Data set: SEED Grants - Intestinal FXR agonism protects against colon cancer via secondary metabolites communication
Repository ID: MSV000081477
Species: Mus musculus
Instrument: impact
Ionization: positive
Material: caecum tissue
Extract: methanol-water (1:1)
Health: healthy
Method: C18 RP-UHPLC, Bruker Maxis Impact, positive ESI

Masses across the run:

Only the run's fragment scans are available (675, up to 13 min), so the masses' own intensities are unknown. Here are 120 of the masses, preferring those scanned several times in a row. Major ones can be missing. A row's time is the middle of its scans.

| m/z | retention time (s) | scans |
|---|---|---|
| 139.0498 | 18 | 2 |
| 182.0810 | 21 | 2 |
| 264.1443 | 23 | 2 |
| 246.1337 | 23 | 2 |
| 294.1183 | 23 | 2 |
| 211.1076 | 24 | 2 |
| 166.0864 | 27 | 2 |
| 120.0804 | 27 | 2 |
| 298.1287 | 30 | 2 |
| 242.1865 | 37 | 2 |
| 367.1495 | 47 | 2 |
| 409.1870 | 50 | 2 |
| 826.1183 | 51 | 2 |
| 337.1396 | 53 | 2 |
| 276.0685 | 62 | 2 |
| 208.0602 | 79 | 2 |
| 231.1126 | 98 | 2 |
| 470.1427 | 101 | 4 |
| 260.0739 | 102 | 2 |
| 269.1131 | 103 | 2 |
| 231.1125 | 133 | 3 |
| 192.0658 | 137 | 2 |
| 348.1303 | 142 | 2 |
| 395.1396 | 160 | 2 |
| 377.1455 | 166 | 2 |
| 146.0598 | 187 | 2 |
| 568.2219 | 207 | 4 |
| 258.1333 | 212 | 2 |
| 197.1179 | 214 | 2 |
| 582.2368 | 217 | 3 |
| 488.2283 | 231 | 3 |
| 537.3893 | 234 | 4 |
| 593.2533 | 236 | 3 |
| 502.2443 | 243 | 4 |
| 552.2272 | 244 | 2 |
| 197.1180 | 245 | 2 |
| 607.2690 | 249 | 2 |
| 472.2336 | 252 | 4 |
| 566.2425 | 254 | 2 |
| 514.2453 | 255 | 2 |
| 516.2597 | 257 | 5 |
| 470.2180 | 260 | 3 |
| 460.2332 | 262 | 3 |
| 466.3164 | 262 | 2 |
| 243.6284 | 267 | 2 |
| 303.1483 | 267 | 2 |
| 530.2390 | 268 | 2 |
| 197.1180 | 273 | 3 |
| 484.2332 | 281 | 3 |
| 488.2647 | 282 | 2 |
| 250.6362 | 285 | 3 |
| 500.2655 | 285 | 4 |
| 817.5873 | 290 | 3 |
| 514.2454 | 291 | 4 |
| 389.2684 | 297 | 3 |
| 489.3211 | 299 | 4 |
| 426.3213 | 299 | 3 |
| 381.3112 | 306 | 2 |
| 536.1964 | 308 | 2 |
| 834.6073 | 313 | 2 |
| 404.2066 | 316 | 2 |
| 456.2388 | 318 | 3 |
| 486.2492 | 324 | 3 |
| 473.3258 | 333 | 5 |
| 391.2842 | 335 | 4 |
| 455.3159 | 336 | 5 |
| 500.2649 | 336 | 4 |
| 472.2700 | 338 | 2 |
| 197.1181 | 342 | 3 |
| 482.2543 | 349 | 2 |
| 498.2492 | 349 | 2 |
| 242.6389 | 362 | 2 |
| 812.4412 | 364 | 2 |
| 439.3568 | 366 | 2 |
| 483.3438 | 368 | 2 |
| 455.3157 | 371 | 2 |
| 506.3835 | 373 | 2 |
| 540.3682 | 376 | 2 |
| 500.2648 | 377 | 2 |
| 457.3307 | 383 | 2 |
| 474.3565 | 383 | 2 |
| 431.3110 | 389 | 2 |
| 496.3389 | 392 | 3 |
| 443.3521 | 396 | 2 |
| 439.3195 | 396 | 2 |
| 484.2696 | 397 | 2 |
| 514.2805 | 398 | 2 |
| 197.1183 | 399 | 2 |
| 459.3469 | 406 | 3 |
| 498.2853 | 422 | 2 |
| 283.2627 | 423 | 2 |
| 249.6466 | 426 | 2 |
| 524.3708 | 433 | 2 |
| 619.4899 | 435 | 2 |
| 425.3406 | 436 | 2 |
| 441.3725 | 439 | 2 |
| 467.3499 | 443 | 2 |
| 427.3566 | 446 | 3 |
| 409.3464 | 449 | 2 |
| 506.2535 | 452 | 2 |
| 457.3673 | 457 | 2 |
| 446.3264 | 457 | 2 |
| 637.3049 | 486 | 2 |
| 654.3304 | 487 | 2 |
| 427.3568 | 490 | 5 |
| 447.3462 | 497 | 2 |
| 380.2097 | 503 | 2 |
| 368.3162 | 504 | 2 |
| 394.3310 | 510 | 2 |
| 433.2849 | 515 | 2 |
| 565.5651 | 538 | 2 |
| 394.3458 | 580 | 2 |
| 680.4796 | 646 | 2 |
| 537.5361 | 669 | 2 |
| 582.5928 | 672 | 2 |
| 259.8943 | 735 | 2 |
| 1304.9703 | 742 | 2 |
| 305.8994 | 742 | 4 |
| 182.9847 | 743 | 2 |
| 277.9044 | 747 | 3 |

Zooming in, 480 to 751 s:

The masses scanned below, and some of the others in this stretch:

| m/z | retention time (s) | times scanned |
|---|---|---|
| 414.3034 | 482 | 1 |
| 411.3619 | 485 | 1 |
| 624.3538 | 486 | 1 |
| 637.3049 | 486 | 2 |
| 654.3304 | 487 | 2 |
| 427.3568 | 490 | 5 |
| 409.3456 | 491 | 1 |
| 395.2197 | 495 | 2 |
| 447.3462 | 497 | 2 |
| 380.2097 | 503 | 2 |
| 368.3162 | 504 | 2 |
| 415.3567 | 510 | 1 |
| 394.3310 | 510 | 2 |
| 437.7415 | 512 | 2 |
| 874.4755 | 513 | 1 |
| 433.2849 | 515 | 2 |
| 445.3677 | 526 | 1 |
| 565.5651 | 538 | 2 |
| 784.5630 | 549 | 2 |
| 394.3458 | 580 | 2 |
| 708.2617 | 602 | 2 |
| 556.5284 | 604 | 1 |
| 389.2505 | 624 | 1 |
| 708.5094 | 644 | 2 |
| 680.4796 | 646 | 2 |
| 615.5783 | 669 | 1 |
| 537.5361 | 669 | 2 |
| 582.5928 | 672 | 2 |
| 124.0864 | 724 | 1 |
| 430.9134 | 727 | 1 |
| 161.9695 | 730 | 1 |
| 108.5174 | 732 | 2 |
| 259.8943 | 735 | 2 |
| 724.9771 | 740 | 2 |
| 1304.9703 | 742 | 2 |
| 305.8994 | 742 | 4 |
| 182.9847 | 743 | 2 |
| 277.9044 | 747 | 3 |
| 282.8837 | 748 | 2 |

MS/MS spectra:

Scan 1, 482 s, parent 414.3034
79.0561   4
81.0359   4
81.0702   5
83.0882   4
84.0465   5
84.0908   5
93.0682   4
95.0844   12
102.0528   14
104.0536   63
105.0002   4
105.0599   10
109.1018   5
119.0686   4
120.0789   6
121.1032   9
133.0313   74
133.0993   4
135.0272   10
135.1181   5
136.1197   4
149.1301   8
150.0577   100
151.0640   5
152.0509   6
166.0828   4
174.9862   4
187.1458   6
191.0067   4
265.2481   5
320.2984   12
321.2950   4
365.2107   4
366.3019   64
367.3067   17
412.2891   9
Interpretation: [M+H]+ of FA 18:1 amide of methionine, C23H43NO3S; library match, given at the level the spectrum supports. The chain is known only by its carbons and double bonds.
Annotated peaks:
- 150.0577 C5H12NO2S+
- 133.0313 C5H9O2S+
- 109.1018 C8H13+
- 104.0536 C4H10NS+
- 95.0844 C7H11+
- 81.0702 C6H9+

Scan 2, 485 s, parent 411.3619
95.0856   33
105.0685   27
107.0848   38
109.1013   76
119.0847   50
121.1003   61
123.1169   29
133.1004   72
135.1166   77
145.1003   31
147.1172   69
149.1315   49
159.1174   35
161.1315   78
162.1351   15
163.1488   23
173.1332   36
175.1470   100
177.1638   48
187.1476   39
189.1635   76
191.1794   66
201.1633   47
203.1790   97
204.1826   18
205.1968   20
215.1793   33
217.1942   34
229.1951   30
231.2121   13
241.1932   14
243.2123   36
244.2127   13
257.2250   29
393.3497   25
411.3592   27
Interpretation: C29H47O+; most likely C29H46O as [M+H]+. No structure assigned.
Ranked candidates for C29H46O [M+H]+:
- CC1(C)CCC2CCC3(C)C(=CCC4C5(C)CCC(=O)C(C)(C)C5CCC43C)C2C1 (0.29)
- CC1CCC2(C)CCC3(C)C(=CCC4C5(C)CCC(=O)C(C)C5CCC43C)C2C1C (0.03)
- something else (0.68)
Annotated peaks:
- 411.3592 C29H47O+ (precursor)
- 393.3497 C29H45+ (H2O lost)
- 257.2250 C19H29+
- 229.1951 C17H25+
- 217.1942 C16H25+
- 215.1793 C16H23+
- 203.1790 C15H23+
- 201.1633 C15H21+
- 191.1794 C14H23+
- 189.1635 C14H21+
- 187.1476 C14H19+
- 177.1638 C13H21+
- 175.1470 C13H19+
- 161.1315 C12H17+
- 159.1174 C12H15+
- 149.1315 C11H17+
- 147.1172 C11H15+
- 145.1003 C11H13+
- 135.1166 C10H15+
- 133.1004 C10H13+
- 123.1169 C9H15+
- 121.1003 C9H13+
- 119.0847 C9H11+
- 109.1013 C8H13+
- 107.0848 C8H11+
- 95.0856 C7H11+

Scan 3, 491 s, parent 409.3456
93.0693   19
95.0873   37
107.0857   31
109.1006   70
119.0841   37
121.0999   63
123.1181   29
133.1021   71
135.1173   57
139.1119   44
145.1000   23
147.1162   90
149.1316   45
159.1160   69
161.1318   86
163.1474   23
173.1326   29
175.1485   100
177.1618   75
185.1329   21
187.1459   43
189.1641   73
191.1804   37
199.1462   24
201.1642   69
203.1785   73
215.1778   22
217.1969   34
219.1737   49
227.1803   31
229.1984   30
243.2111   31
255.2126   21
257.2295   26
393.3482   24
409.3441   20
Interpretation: Composition C29H45O+; not identified further.
Annotated peaks:
- 409.3441 C29H45O+ (precursor)
- 243.2111 C18H27+
- 219.1737 C15H23O+
- 203.1785 C15H23+
- 201.1642 C15H21+
- 189.1641 C14H21+
- 185.1329 C14H17+
- 175.1485 C13H19+
- 173.1326 C13H17+
- 163.1474 C12H19+
- 161.1318 C12H17+
- 159.1160 C12H15+
- 149.1316 C11H17+
- 147.1162 C11H15+
- 145.1000 C11H13+
- 139.1119 C9H15O+
- 135.1173 C10H15+
- 121.0999 C9H13+
- 109.1006 C8H13+
- 107.0857 C8H11+
- 93.0693 C7H9+

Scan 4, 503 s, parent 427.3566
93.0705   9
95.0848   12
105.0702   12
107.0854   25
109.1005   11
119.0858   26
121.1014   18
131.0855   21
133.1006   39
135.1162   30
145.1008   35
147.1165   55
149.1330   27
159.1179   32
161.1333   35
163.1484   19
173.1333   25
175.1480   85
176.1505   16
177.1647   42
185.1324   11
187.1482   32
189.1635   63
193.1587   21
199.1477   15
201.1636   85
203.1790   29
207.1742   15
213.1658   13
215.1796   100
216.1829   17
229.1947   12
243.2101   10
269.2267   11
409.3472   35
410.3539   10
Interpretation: Composition C29H47O2+; not identified further.
Annotated peaks:
- 409.3472 C29H45O+ (H2O lost)
- 269.2267 C20H29+
- 243.2101 C18H27+
- 229.1947 C17H25+
- 215.1796 C16H23+
- 207.1742 C14H23O+
- 203.1790 C15H23+
- 201.1636 C15H21+
- 199.1477 C15H19+
- 193.1587 C13H21O+
- 189.1635 C14H21+
- 187.1482 C14H19+
- 185.1324 C14H17+
- 175.1480 C13H19+
- 163.1484 C12H19+
- 149.1330 C11H17+
- 147.1165 C11H15+
- 145.1008 C11H13+
- 135.1162 C10H15+
- 133.1006 C10H13+
- 131.0855 C10H11+
- 121.1014 C9H13+
- 119.0858 C9H11+
- 109.1005 C8H13+
- 107.0854 C8H11+
- 105.0702 C8H9+
- 95.0848 C7H11+
- 93.0705 C7H9+

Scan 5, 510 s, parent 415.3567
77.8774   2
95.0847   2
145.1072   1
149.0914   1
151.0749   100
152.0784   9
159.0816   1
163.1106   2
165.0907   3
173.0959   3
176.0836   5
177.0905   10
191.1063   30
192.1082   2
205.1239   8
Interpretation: Tentative composition C28H47O2+. Class: Prenol lipids.
Annotated peaks:
- 191.1063 C12H15O2+
- 177.0905 C11H13O2+
- 151.0749 C9H11O2+

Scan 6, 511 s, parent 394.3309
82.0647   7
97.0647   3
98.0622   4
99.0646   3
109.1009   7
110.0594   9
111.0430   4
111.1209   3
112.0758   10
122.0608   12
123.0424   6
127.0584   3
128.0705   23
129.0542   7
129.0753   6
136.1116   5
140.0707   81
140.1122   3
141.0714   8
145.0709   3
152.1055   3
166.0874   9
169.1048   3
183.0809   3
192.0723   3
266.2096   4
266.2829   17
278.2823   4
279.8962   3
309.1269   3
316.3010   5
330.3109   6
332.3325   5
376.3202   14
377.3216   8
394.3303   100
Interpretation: Composition C24H44NO3+; not identified further.
Annotated peaks:
- 394.3303 C24H44NO3+ (precursor)
- 376.3202 C24H42NO2+ (H2O lost)
- 278.2823 C19H36N+
- 266.2829 C18H36N+
- 266.2096 C16H28NO2+
- 140.0707 C7H10NO2+
- 136.1116 C9H14N+
- 129.0542 C6H9O3+
- 128.0705 C6H10NO2+
- 112.0758 C6H10NO+
- 111.0430 C6H7O2+
- 110.0594 C6H8NO+
- 109.1009 C8H13+
- 82.0647 C5H8N+

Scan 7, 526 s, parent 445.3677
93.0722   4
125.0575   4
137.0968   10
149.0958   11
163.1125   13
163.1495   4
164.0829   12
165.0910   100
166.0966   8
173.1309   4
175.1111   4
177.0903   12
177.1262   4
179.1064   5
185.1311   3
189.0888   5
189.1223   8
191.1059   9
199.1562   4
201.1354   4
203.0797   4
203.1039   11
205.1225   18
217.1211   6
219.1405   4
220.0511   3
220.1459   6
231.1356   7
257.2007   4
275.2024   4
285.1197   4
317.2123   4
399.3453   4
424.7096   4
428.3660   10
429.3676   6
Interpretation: Composition C29H49O3+; not identified further. Class: Prenol lipids.
Annotated peaks:
- 217.1211 C14H17O2+
- 205.1225 C13H17O2+
- 191.1059 C12H15O2+
- 179.1064 C11H15O2+
- 177.1262 C12H17O+
- 177.0903 C11H13O2+
- 165.0910 C10H13O2+
- 164.0829 C10H12O2+•
- 149.0958 C10H13O+

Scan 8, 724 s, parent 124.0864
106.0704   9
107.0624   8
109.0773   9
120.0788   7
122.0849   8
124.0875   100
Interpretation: Tentative composition C6H10N3+.

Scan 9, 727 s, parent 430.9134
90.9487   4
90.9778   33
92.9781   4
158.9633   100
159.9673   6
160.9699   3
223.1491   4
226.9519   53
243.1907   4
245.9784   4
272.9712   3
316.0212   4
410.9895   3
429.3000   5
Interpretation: Likely salt cluster ion.

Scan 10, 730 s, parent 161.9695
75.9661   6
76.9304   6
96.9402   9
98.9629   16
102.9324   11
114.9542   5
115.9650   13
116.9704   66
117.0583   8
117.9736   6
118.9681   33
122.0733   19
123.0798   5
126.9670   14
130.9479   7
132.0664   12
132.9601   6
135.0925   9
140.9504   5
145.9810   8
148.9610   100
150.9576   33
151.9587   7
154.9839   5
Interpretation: Likely inorganic or metal-containing ion.

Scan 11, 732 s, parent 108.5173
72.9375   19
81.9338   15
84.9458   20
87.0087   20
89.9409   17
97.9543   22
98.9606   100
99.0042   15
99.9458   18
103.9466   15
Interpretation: Likely inorganic or metal-containing ion. This scan alone may not settle the call.

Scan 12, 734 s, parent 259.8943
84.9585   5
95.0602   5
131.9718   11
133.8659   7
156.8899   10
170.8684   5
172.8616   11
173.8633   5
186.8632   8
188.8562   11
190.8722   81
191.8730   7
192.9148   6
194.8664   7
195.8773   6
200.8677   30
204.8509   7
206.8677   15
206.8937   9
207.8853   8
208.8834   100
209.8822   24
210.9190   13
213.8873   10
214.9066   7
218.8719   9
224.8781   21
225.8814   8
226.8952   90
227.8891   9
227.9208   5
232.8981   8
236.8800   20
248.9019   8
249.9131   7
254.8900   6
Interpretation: Likely inorganic or metal-containing ion.

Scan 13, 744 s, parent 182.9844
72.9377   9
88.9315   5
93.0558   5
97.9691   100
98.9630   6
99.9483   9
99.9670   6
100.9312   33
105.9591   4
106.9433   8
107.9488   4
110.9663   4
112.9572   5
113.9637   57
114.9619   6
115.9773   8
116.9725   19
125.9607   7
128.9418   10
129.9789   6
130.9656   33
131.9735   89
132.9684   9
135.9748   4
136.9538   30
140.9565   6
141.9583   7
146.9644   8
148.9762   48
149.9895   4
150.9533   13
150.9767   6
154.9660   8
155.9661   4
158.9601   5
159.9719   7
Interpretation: Likely inorganic or metal-containing ion.

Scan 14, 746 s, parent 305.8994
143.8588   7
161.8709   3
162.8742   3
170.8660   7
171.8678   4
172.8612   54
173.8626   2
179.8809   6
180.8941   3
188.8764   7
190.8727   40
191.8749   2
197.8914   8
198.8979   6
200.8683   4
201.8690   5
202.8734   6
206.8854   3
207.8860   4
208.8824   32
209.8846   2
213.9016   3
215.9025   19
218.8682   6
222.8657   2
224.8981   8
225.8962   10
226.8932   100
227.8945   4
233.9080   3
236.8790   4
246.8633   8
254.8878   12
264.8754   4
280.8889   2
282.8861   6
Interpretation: Likely inorganic or metal-containing ion.

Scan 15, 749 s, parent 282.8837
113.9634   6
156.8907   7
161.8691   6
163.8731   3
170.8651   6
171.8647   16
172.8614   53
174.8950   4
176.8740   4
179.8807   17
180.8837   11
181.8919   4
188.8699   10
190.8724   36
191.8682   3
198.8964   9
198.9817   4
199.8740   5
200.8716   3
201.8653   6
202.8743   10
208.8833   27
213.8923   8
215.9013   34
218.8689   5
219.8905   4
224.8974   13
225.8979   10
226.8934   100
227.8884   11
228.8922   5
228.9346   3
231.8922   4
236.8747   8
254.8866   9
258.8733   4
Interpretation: Likely inorganic or metal-containing ion.

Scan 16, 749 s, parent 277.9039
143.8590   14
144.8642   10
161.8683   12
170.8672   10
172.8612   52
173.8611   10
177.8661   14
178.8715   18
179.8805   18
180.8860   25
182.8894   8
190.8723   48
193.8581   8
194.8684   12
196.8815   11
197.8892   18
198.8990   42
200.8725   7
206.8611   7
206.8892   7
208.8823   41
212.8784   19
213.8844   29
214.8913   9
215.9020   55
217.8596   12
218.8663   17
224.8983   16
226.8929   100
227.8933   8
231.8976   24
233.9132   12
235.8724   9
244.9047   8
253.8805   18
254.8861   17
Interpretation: Likely inorganic or metal-containing ion.

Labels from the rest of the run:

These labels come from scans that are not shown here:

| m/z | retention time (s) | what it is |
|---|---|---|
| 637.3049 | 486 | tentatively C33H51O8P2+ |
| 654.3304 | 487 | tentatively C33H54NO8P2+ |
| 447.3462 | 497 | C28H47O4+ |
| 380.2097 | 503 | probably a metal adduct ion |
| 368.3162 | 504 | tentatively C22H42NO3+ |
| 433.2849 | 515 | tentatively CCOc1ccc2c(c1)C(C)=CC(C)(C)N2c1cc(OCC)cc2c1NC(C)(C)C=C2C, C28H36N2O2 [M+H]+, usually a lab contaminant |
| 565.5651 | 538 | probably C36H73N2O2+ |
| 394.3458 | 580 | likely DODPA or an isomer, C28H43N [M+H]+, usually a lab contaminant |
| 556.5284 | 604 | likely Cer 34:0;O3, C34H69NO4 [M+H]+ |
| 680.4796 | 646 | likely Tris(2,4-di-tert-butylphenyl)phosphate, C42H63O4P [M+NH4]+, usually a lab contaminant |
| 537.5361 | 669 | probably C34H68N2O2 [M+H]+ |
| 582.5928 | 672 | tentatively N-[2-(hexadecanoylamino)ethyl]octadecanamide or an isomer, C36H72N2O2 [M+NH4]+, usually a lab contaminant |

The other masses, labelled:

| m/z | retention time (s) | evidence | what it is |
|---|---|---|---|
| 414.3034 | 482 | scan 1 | putatively FA 18:1 amide of methionine, C23H43NO3S [M+H]+ |
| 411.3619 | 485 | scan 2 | probably C29H46O [M+H]+ |
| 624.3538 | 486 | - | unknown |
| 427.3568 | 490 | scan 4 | C29H47O2+ |
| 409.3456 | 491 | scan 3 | C29H45O+ |
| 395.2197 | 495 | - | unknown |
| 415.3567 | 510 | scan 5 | tentatively C28H47O2+ |
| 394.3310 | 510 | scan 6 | C24H44NO3+ |
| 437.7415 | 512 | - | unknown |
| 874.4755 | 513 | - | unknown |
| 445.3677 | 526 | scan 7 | C29H49O3+ |
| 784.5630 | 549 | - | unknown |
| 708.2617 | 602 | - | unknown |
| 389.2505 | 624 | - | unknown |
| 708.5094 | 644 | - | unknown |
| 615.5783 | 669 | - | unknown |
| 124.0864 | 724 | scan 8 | tentatively C6H10N3+ |
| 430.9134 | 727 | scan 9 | probably a salt cluster ion |
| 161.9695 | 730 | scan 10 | probably an inorganic or metal-containing ion |
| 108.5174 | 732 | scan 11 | probably an inorganic or metal-containing ion |
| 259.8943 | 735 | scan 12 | probably an inorganic or metal-containing ion |
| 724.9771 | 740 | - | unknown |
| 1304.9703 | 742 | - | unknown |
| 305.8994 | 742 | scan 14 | probably an inorganic or metal-containing ion |
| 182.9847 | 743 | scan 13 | probably an inorganic or metal-containing ion |
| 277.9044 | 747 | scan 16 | probably an inorganic or metal-containing ion |
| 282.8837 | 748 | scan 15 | probably an inorganic or metal-containing ion |